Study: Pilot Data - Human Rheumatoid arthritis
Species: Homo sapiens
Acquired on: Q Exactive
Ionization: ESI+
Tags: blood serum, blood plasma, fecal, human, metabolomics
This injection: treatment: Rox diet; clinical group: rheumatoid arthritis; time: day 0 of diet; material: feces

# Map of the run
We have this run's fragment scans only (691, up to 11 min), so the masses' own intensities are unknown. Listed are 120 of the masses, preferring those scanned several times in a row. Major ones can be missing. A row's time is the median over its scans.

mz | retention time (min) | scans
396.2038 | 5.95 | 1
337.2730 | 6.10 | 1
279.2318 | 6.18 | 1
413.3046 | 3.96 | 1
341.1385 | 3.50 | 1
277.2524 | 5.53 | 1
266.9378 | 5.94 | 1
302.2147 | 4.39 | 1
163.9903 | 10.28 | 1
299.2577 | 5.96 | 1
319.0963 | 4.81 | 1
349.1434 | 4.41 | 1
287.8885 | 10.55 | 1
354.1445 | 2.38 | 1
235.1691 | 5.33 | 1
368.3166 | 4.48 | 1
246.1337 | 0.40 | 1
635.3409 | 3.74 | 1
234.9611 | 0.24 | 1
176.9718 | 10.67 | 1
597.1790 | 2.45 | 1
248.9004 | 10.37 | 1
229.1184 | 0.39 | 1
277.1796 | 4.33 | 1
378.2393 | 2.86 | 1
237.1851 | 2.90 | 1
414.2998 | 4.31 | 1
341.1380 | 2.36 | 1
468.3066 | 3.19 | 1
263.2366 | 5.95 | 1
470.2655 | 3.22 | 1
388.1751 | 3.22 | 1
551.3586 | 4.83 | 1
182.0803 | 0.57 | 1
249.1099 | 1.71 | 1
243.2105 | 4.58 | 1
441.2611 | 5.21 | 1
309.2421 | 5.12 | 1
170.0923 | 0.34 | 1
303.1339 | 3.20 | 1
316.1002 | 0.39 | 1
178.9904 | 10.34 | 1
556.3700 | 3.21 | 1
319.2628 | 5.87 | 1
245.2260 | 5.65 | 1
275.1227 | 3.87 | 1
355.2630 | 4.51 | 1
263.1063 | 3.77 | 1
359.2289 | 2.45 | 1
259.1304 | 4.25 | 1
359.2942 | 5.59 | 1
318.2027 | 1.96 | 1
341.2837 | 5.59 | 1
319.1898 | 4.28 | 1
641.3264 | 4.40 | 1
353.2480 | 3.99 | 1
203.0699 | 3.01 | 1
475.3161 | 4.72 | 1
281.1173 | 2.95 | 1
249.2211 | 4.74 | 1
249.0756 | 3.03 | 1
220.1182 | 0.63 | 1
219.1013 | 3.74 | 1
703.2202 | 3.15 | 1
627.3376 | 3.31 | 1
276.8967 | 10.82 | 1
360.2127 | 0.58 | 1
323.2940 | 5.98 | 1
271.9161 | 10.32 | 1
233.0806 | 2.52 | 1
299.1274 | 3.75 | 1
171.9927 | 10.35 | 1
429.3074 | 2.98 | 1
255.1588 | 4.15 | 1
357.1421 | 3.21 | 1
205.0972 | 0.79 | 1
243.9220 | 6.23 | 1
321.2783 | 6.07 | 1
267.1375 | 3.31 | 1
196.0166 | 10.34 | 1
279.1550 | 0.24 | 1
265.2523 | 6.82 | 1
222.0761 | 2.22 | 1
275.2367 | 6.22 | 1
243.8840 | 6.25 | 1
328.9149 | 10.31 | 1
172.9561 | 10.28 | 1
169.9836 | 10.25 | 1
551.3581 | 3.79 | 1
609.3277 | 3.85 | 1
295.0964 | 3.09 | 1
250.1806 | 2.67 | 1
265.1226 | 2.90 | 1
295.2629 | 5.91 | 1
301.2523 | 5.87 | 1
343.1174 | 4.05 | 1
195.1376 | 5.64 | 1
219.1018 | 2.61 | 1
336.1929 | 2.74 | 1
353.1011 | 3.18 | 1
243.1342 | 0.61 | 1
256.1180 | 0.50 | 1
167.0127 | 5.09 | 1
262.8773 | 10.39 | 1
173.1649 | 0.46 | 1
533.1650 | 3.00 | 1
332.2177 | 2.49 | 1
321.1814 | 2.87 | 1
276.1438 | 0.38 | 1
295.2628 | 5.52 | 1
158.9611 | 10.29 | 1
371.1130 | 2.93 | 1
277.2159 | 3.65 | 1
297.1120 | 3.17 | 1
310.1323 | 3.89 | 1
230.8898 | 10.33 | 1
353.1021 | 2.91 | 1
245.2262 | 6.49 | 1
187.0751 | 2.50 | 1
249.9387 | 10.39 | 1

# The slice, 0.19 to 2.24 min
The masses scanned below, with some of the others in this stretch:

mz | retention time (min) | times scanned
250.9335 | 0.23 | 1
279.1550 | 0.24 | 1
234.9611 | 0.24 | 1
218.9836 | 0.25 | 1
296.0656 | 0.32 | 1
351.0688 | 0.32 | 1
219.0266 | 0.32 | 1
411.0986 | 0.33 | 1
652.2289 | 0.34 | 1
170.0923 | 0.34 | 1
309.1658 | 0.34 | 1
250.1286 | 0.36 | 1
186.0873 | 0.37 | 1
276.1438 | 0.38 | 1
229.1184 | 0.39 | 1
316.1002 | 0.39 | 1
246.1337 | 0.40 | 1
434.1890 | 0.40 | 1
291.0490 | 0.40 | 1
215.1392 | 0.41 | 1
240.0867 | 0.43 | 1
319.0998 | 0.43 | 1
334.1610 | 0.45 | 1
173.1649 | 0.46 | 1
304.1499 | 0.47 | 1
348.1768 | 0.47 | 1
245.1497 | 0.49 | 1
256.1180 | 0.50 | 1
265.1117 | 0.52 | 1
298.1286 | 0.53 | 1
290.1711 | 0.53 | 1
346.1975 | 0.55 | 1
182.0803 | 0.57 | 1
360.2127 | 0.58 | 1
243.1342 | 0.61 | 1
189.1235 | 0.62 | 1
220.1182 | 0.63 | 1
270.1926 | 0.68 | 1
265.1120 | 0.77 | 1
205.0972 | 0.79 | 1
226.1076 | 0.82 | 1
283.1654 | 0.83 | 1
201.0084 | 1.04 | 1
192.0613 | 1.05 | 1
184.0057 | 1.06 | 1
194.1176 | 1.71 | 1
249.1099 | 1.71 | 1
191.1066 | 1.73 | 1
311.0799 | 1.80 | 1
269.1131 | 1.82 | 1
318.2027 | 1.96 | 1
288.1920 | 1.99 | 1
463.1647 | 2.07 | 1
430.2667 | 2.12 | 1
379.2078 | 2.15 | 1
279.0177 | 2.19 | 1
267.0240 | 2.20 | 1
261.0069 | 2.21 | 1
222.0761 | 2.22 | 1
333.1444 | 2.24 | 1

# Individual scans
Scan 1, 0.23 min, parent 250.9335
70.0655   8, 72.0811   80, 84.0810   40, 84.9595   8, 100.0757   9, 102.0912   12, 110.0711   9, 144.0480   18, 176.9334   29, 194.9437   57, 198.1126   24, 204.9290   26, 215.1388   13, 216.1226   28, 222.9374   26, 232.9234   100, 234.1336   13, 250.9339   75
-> Likely inorganic or metal-containing ion.

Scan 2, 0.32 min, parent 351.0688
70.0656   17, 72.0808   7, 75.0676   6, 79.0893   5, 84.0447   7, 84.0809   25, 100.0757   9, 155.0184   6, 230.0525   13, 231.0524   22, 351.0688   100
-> By mass alone: 100.0757 C5H10NO+, 84.0809 C5H10N+, 84.0447 C4H6NO+, 72.0808 C4H10N+, 70.0656 C4H8N+. Often a marker: 84.0809 (lysine or pipecolate immonium), 84.0447 (glutamate or glutamine fragment), 70.0656 (proline immonium); isomers are possible. No formula scored well. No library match.

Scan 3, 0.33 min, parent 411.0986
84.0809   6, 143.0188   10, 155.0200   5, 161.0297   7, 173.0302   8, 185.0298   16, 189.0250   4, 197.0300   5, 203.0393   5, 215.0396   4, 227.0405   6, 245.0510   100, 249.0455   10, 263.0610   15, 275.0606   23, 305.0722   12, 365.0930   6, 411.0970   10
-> Mass differences fit C6H10O5 to 249.0455. By mass alone: 84.0809 C5H10N+. Ranked ion formulas (unconfirmed): C12H19N4O12+ 0.18; C19H20N2NaO5S+ 0.09. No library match.

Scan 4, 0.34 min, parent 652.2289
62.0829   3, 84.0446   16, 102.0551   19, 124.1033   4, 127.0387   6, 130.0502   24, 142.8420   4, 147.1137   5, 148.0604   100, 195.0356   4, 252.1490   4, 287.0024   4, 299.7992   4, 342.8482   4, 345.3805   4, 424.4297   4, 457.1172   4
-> By mass alone: 130.0502 C5H8NO3+, 102.0551 C4H8NO2+, 84.0446 C4H6NO+. Often a marker: 84.0446 (glutamate or glutamine fragment); isomers are possible. Ranked ion formulas (unconfirmed): C36H34N3O9+ 0.16. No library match.

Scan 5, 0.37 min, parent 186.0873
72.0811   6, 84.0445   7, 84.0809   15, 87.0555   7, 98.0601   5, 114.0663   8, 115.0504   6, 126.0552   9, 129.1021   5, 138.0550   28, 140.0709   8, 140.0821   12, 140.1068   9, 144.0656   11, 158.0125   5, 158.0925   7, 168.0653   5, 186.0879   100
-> Ion formula C7H12N3O3+; adduct and structure open.
Peaks: 72.0811: C4H10N+ (loss of C3H2N2O3); 84.0445: C4H6NO+ (loss of C3H6N2O2); 84.0809: C5H10N+ (loss of C2H2N2O3); 87.0555: C3H7N2O+ (loss of C4H5NO2); 98.0601: C5H8NO+ (loss of C2H4N2O2); 114.0663: C4H8N3O+ (loss of C3H4O2); 115.0504: C4H7N2O2+ (loss of C3H5NO); 126.0552: C6H8NO2+ (loss of CH4N2O); 140.0821: C6H10N3O+ (loss of CH2O2); 144.0656: C6H10NO3+ (loss of CH2N2); 158.0925: C6H12N3O2+ (loss of CO); 186.0879: C7H12N3O3+ (precursor)

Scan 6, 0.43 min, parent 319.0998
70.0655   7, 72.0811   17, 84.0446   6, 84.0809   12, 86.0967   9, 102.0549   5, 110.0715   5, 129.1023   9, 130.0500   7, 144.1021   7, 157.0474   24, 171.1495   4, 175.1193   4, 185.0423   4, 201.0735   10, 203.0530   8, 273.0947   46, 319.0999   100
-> Mass differences fit CH2O2 to 273.0947, C6H10O5 to 157.0474. By mass alone: 144.1021 C7H14NO2+, 130.0500 C5H8NO3+, 129.1023 C6H13N2O+, 110.0715 C5H8N3+, 102.0549 C4H8NO2+, 86.0967 C5H12N+, 84.0809 C5H10N+, 84.0446 C4H6NO+, 72.0811 C4H10N+, 70.0655 C4H8N+. Often a marker: 86.0967 (leucine or isoleucine immonium), 84.0809 (lysine or pipecolate immonium), 70.0655 (proline immonium); isomers are possible. Ranked ion formulas (unconfirmed): C9H15N6O7+ 0.23. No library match.

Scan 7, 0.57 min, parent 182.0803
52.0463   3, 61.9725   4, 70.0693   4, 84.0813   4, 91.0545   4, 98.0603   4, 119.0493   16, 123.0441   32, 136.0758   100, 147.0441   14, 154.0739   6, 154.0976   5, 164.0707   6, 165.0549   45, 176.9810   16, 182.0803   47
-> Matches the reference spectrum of Tyrosine. Formula C9H11NO3, ion [M+H]+, structure NC(Cc1ccc(O)cc1)C(=O)O.
Peaks: 91.0545: C7H7+ (loss of C2H5NO3); 119.0493: C8H7O+ (loss of CH5NO2); 123.0441: C7H7O2+ (loss of C2H5NO); 136.0758: C8H10NO+ (loss of CH2O2); 147.0441: C9H7O2+ (loss of H2O + NH3); 165.0549: C9H9O3+ (loss of NH3); 182.0803: C9H12NO3+ (precursor)

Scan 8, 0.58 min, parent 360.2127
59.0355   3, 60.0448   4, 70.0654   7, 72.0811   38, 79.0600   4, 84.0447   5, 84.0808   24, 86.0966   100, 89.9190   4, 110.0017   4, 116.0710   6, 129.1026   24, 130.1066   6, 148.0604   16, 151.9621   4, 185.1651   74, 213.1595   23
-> Likely formula C16H29N3O6 ([M+H]+, ion C16H30N3O6+).
Possible structures for C16H29N3O6 [M+H]+ (probability): Val-Ile-Glu, CCC(C)C(NC(=O)C(N)C(C)C)C(=O)NC(CCC(=O)O)C(=O)O: 0.06; Leu-Val-Glu, CC(C)CC(N)C(=O)NC(C(=O)NC(CCC(=O)O)C(=O)O)C(C)C: 0.04; Ile-Val-Glu, CCC(C)C(N)C(=O)NC(C(=O)NC(CCC(=O)O)C(=O)O)C(C)C: 0.04; none of these: 0.86
Peaks: 70.0654: C4H8N+; 72.0811: C4H10N+; 84.0447: C4H6NO+; 84.0808: C5H10N+; 86.0966: C5H12N+; 116.0710: C5H10NO2+; 129.1026: C6H13N2O+; 148.0604: C5H10NO4+; 185.1651: C10H21N2O+ (loss of C6H9NO5); 213.1595: C11H21N2O2+ (loss of C5H9NO4)

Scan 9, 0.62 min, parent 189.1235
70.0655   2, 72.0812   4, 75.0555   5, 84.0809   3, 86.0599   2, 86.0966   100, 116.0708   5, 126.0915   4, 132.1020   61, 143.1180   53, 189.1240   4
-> Likely formula C8H16N2O3 ([M+H]+, ion C8H17N2O3+). Class: Carboxylic acids and derivatives.
Possible structures for C8H16N2O3 [M+H]+ (probability): Gly-Ile, CCC(C)C(NC(=O)CN)C(=O)O: 0.15; Gly-Leu, CC(C)CC(NC(=O)CN)C(=O)O: 0.12; none of these: 0.73
Peaks: 75.0555: C2H7N2O+ (loss of C6H10O2); 86.0966: C5H12N+ (loss of C3H5NO3); 116.0708: C5H10NO2+ (loss of C3H7NO); 126.0915: C7H12NO+ (loss of CH5NO2); 132.1020: C6H14NO2+ (loss of C2H3NO); 143.1180: C7H15N2O+ (loss of CH2O2); 189.1240: C8H17N2O3+ (precursor)

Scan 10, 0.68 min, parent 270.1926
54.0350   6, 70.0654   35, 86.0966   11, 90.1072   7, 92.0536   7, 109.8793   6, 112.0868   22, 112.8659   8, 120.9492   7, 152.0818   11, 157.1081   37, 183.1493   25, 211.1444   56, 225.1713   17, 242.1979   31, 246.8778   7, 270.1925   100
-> Tentative composition C12H24N5O2+.
Possible structures (probability): cyclo(L-Leu-Arg), CC(C)CC1NC(=O)C(CCCNC(=N)N)NC1=O as [M+H]+: 0.08; CCC(C)C(NC(=O)C(N)CCCN=C(N)N)C(=O)O as [M+H-H2O]+: 0.05; none of these: 0.87
Peaks: 70.0654: C4H8N+; 86.0966: C5H12N+ (loss of C7H12N4O2); 112.0868: C5H10N3+ (loss of C7H14N2O2); 152.0818: C7H10N3O+ (loss of C5H14N2O); 157.1081: C6H13N4O+ (loss of C6H11NO); 183.1493: C10H19N2O+ (loss of C2H5N3O); 211.1444: C11H19N2O2+ (loss of CH5N3); 225.1713: C11H21N4O+ (loss of CH3NO); 242.1979: C11H24N5O+ (loss of CO); 270.1925: C12H24N5O2+ (precursor)

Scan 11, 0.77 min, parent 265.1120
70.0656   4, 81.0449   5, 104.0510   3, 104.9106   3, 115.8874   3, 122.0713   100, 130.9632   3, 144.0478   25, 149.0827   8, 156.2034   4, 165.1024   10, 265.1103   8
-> Ion formula C12H17N4OS+; adduct and structure open.
Peaks: 81.0449: C4H5N2+ (loss of C8H12N2OS); 122.0713: C6H8N3+ (loss of C6H9NOS); 144.0478: C6H10NOS+ (loss of C6H7N3); 149.0827: C7H9N4+ (loss of C5H8OS); 165.1024: C9H13N2O+ (loss of C3H4N2S); 265.1103: C12H17N4OS+ (precursor)

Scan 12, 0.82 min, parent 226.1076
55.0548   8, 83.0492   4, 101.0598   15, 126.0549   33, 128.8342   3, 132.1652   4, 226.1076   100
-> Tentative composition C11H16NO4+.
Possible structures for C11H15NO4 [M+H]+ (probability): 5-(3-hydroxy-2-methyl-4-oxo-1-pyridinyl)pentanoic acid, Cc1c(O)c(=O)ccn1CCCCC(=O)O: 0.35; none of these: 0.65
Peaks: 55.0548: C4H7+ (loss of C7H9NO4); 83.0492: C5H7O+ (loss of C6H9NO3); 101.0598: C5H9O2+ (loss of C6H7NO2); 126.0549: C6H8NO2+ (loss of C5H8O2); 226.1076: C11H16NO4+ (precursor)

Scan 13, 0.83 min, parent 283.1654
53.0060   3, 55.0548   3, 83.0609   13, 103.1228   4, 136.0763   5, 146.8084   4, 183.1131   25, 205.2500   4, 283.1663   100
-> Ranked ion formulas (unconfirmed): C14H23N2O4+ 0.82. Top candidate: [M+H]+ of C14H22N2O4. Assuming C14H23N2O4+: assigned product ions: 183.1131 C9H15N2O2+, 136.0763 C8H10NO+, 103.1228 C5H15N2+, 83.0609 C4H7N2+, 55.0548 C4H7+. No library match.

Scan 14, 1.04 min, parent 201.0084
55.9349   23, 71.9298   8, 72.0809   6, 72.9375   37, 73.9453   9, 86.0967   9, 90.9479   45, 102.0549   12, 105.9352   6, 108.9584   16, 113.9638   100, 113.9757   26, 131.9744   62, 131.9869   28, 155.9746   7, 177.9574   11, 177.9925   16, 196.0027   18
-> Likely inorganic or metal-containing ion.

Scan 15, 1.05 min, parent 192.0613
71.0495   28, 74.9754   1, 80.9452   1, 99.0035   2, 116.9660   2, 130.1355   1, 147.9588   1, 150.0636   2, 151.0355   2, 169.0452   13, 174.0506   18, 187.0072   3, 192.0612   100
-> Mass differences fit H2O to 174.0506. No formula scored well. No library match.

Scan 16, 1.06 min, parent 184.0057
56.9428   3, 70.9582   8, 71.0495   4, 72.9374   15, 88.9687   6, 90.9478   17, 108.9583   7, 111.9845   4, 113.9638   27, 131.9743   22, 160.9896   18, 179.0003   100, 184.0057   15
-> Likely inorganic or metal-containing ion.

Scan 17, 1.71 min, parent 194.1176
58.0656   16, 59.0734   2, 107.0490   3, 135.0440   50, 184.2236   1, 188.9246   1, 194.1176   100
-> Tentatively (4-carboxyphenyl)methyl-trimethylazanium, C[N+](C)(C)Cc1ccc(C(=O)O)cc1 (C11H16NO2, [M]+).
Possible structures for C11H16NO2 [M]+ (probability): (4-carboxyphenyl)methyl-trimethylazanium, C[N+](C)(C)Cc1ccc(C(=O)O)cc1: 0.58; (3-carboxyphenyl)methyl-trimethylazanium, C[N+](C)(C)Cc1cccc(C(=O)O)c1: 0.06; none of these: 0.36
Peaks: 58.0656: C3H8N+ (loss of C8H8O2); 107.0490: C7H7O+ (loss of C4H9NO); 135.0440: C8H7O2+ (loss of C3H9N); 194.1176: C11H16NO2+ (precursor)

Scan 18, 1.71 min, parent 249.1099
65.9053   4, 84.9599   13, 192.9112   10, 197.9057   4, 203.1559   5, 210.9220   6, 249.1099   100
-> Likely inorganic or metal-containing ion. This scan alone may not settle the call.

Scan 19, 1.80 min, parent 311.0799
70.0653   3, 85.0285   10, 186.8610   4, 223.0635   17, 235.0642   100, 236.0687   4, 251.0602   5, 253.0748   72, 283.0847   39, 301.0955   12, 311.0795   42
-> Mass differences fit CO to 283.0847. By mass alone: 85.0285 C4H5O2+. No formula scored well. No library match.

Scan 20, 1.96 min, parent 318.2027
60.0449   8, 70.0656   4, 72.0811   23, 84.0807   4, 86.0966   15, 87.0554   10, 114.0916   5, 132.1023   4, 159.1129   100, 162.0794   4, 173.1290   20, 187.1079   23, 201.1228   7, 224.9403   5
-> Likely formula C14H27N3O5 ([M+H]+, ion C14H28N3O5+).
Possible structures for C14H27N3O5 [M+H]+ (probability): Ser-Val-Ile, CCC(C)C(NC(=O)C(NC(=O)C(N)CO)C(C)C)C(=O)O: 0.20; Ser-Val-Leu, CC(C)CC(NC(=O)C(NC(=O)C(N)CO)C(C)C)C(=O)O: 0.15; Ser-Leu-Val, CC(C)CC(NC(=O)C(N)CO)C(=O)NC(C(=O)O)C(C)C: 0.07; none of these: 0.58
Peaks: 60.0449: C2H6NO+; 70.0656: C4H8N+; 72.0811: C4H10N+; 86.0966: C5H12N+; 87.0554: C3H7N2O+; 114.0916: C6H12NO+; 132.1023: C6H14NO2+ (loss of C8H14N2O3); 159.1129: C7H15N2O2+ (loss of C7H13NO3); 173.1290: C8H17N2O2+ (loss of C6H11NO3); 187.1079: C8H15N2O3+ (loss of C6H13NO2); 201.1228: C9H17N2O3+ (loss of C5H11NO2)

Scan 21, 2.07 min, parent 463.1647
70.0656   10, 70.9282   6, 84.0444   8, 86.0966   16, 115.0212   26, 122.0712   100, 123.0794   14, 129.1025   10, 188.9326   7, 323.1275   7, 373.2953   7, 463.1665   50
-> By mass alone: 129.1025 C6H13N2O+, 122.0712 C6H8N3+, 86.0966 C5H12N+, 84.0444 C4H6NO+, 70.0656 C4H8N+. Often a marker: 86.0966 (leucine or isoleucine immonium); isomers are possible. Ranked ion formulas (unconfirmed): C21H27N4O6S+ 0.44. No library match.

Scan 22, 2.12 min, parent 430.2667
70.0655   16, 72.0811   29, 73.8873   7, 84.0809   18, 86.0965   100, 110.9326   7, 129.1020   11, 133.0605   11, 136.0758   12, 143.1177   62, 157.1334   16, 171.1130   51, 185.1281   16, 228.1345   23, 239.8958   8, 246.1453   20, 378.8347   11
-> Tentative composition C19H36N5O6+.
Peaks: 70.0655: C4H8N+; 72.0811: C4H10N+; 84.0809: C5H10N+; 86.0965: C5H12N+; 129.1020: C6H13N2O+; 133.0605: C4H9N2O3+; 136.0758: C8H10NO+; 143.1177: C7H15N2O+; 157.1334: C8H17N2O+; 171.1130: C8H15N2O2+; 185.1281: C9H17N2O2+; 228.1345: C10H18N3O3+; 246.1453: C10H20N3O4+ (loss of C9H16N2O2)

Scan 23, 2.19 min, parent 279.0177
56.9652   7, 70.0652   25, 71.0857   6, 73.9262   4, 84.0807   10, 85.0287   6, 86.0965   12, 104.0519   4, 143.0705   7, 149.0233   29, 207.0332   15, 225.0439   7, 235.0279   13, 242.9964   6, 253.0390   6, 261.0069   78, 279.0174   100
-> Mass differences fit H2O to 261.0069, CO2 to 235.0279. By mass alone: 143.0705 C7H11O3+, 85.0287 C4H5O2+, 71.0857 C5H11+, 70.0652 C4H8N+. Often a marker: 70.0652 (proline immonium); isomers are possible. No formula scored well. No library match.

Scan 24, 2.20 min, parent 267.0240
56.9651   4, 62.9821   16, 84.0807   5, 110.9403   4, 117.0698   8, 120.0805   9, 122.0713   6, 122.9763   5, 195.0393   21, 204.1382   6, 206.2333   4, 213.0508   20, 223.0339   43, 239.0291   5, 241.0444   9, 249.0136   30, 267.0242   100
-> Mass differences fit H2O to 249.0136, CO to 239.0291, CO2 to 223.0339. No formula scored well. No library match.

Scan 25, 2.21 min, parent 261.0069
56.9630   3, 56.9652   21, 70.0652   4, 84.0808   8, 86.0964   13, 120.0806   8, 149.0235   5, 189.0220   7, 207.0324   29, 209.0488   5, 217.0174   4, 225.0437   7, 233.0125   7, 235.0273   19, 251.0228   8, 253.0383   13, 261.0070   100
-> Mass differences fit CO to 233.0125, CO2 to 217.0174. No formula scored well. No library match.

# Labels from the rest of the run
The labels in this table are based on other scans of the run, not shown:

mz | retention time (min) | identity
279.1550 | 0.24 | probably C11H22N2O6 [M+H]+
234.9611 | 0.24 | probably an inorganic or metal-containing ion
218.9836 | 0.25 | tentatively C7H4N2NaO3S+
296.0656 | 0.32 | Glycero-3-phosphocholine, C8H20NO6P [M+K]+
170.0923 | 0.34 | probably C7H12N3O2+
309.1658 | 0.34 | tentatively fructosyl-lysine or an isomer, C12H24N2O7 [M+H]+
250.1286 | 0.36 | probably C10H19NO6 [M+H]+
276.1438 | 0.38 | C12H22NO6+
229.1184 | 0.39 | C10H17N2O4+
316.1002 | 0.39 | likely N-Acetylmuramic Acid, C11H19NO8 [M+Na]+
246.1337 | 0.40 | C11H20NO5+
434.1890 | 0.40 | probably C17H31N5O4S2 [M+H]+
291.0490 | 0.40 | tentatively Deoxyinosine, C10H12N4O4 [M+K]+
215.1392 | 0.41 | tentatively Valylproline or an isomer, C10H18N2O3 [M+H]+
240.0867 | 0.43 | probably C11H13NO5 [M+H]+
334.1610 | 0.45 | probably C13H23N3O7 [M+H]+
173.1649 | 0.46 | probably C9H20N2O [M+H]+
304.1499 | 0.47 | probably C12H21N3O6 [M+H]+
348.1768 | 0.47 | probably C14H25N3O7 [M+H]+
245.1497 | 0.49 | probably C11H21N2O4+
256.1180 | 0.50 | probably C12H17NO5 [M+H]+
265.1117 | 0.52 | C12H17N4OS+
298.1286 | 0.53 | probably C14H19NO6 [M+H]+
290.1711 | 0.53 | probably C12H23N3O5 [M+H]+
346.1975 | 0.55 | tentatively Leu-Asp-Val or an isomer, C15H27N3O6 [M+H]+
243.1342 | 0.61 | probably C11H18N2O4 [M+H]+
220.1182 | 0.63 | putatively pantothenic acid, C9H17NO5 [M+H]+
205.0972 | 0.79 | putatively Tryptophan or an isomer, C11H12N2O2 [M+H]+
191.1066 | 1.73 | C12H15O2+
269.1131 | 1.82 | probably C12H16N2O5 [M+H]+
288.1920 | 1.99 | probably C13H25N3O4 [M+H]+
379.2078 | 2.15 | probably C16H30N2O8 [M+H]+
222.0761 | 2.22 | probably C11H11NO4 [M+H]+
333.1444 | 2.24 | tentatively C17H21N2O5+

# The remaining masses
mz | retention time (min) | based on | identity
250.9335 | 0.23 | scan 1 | probably an inorganic or metal-containing ion
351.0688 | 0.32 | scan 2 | unknown
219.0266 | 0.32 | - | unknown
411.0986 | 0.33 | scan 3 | unknown
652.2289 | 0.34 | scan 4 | unknown
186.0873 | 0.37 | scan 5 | C7H12N3O3+
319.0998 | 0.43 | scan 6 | unknown
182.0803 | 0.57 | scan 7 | putatively Tyrosine, C9H11NO3 [M+H]+
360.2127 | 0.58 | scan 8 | probably C16H29N3O6 [M+H]+
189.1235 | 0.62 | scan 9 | probably C8H16N2O3 [M+H]+
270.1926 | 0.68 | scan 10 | tentatively C12H24N5O2+
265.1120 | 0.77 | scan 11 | C12H17N4OS+
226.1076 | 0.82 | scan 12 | tentatively C11H16NO4+
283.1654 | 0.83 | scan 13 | unknown
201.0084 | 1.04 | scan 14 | probably an inorganic or metal-containing ion
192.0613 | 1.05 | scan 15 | unknown
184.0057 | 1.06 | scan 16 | probably an inorganic or metal-containing ion
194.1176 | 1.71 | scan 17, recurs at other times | tentatively (4-carboxyphenyl)methyl-trimethylazanium, C11H16NO2 [M]+, usually a lab contaminant (perhaps background, or a peak's tail)
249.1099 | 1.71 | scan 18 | probably an inorganic or metal-containing ion
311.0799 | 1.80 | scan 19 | unknown
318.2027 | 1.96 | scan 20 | probably C14H27N3O5 [M+H]+
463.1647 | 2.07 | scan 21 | unknown
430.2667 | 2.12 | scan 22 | tentatively C19H36N5O6+
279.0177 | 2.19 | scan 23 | unknown
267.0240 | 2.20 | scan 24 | unknown
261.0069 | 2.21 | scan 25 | unknown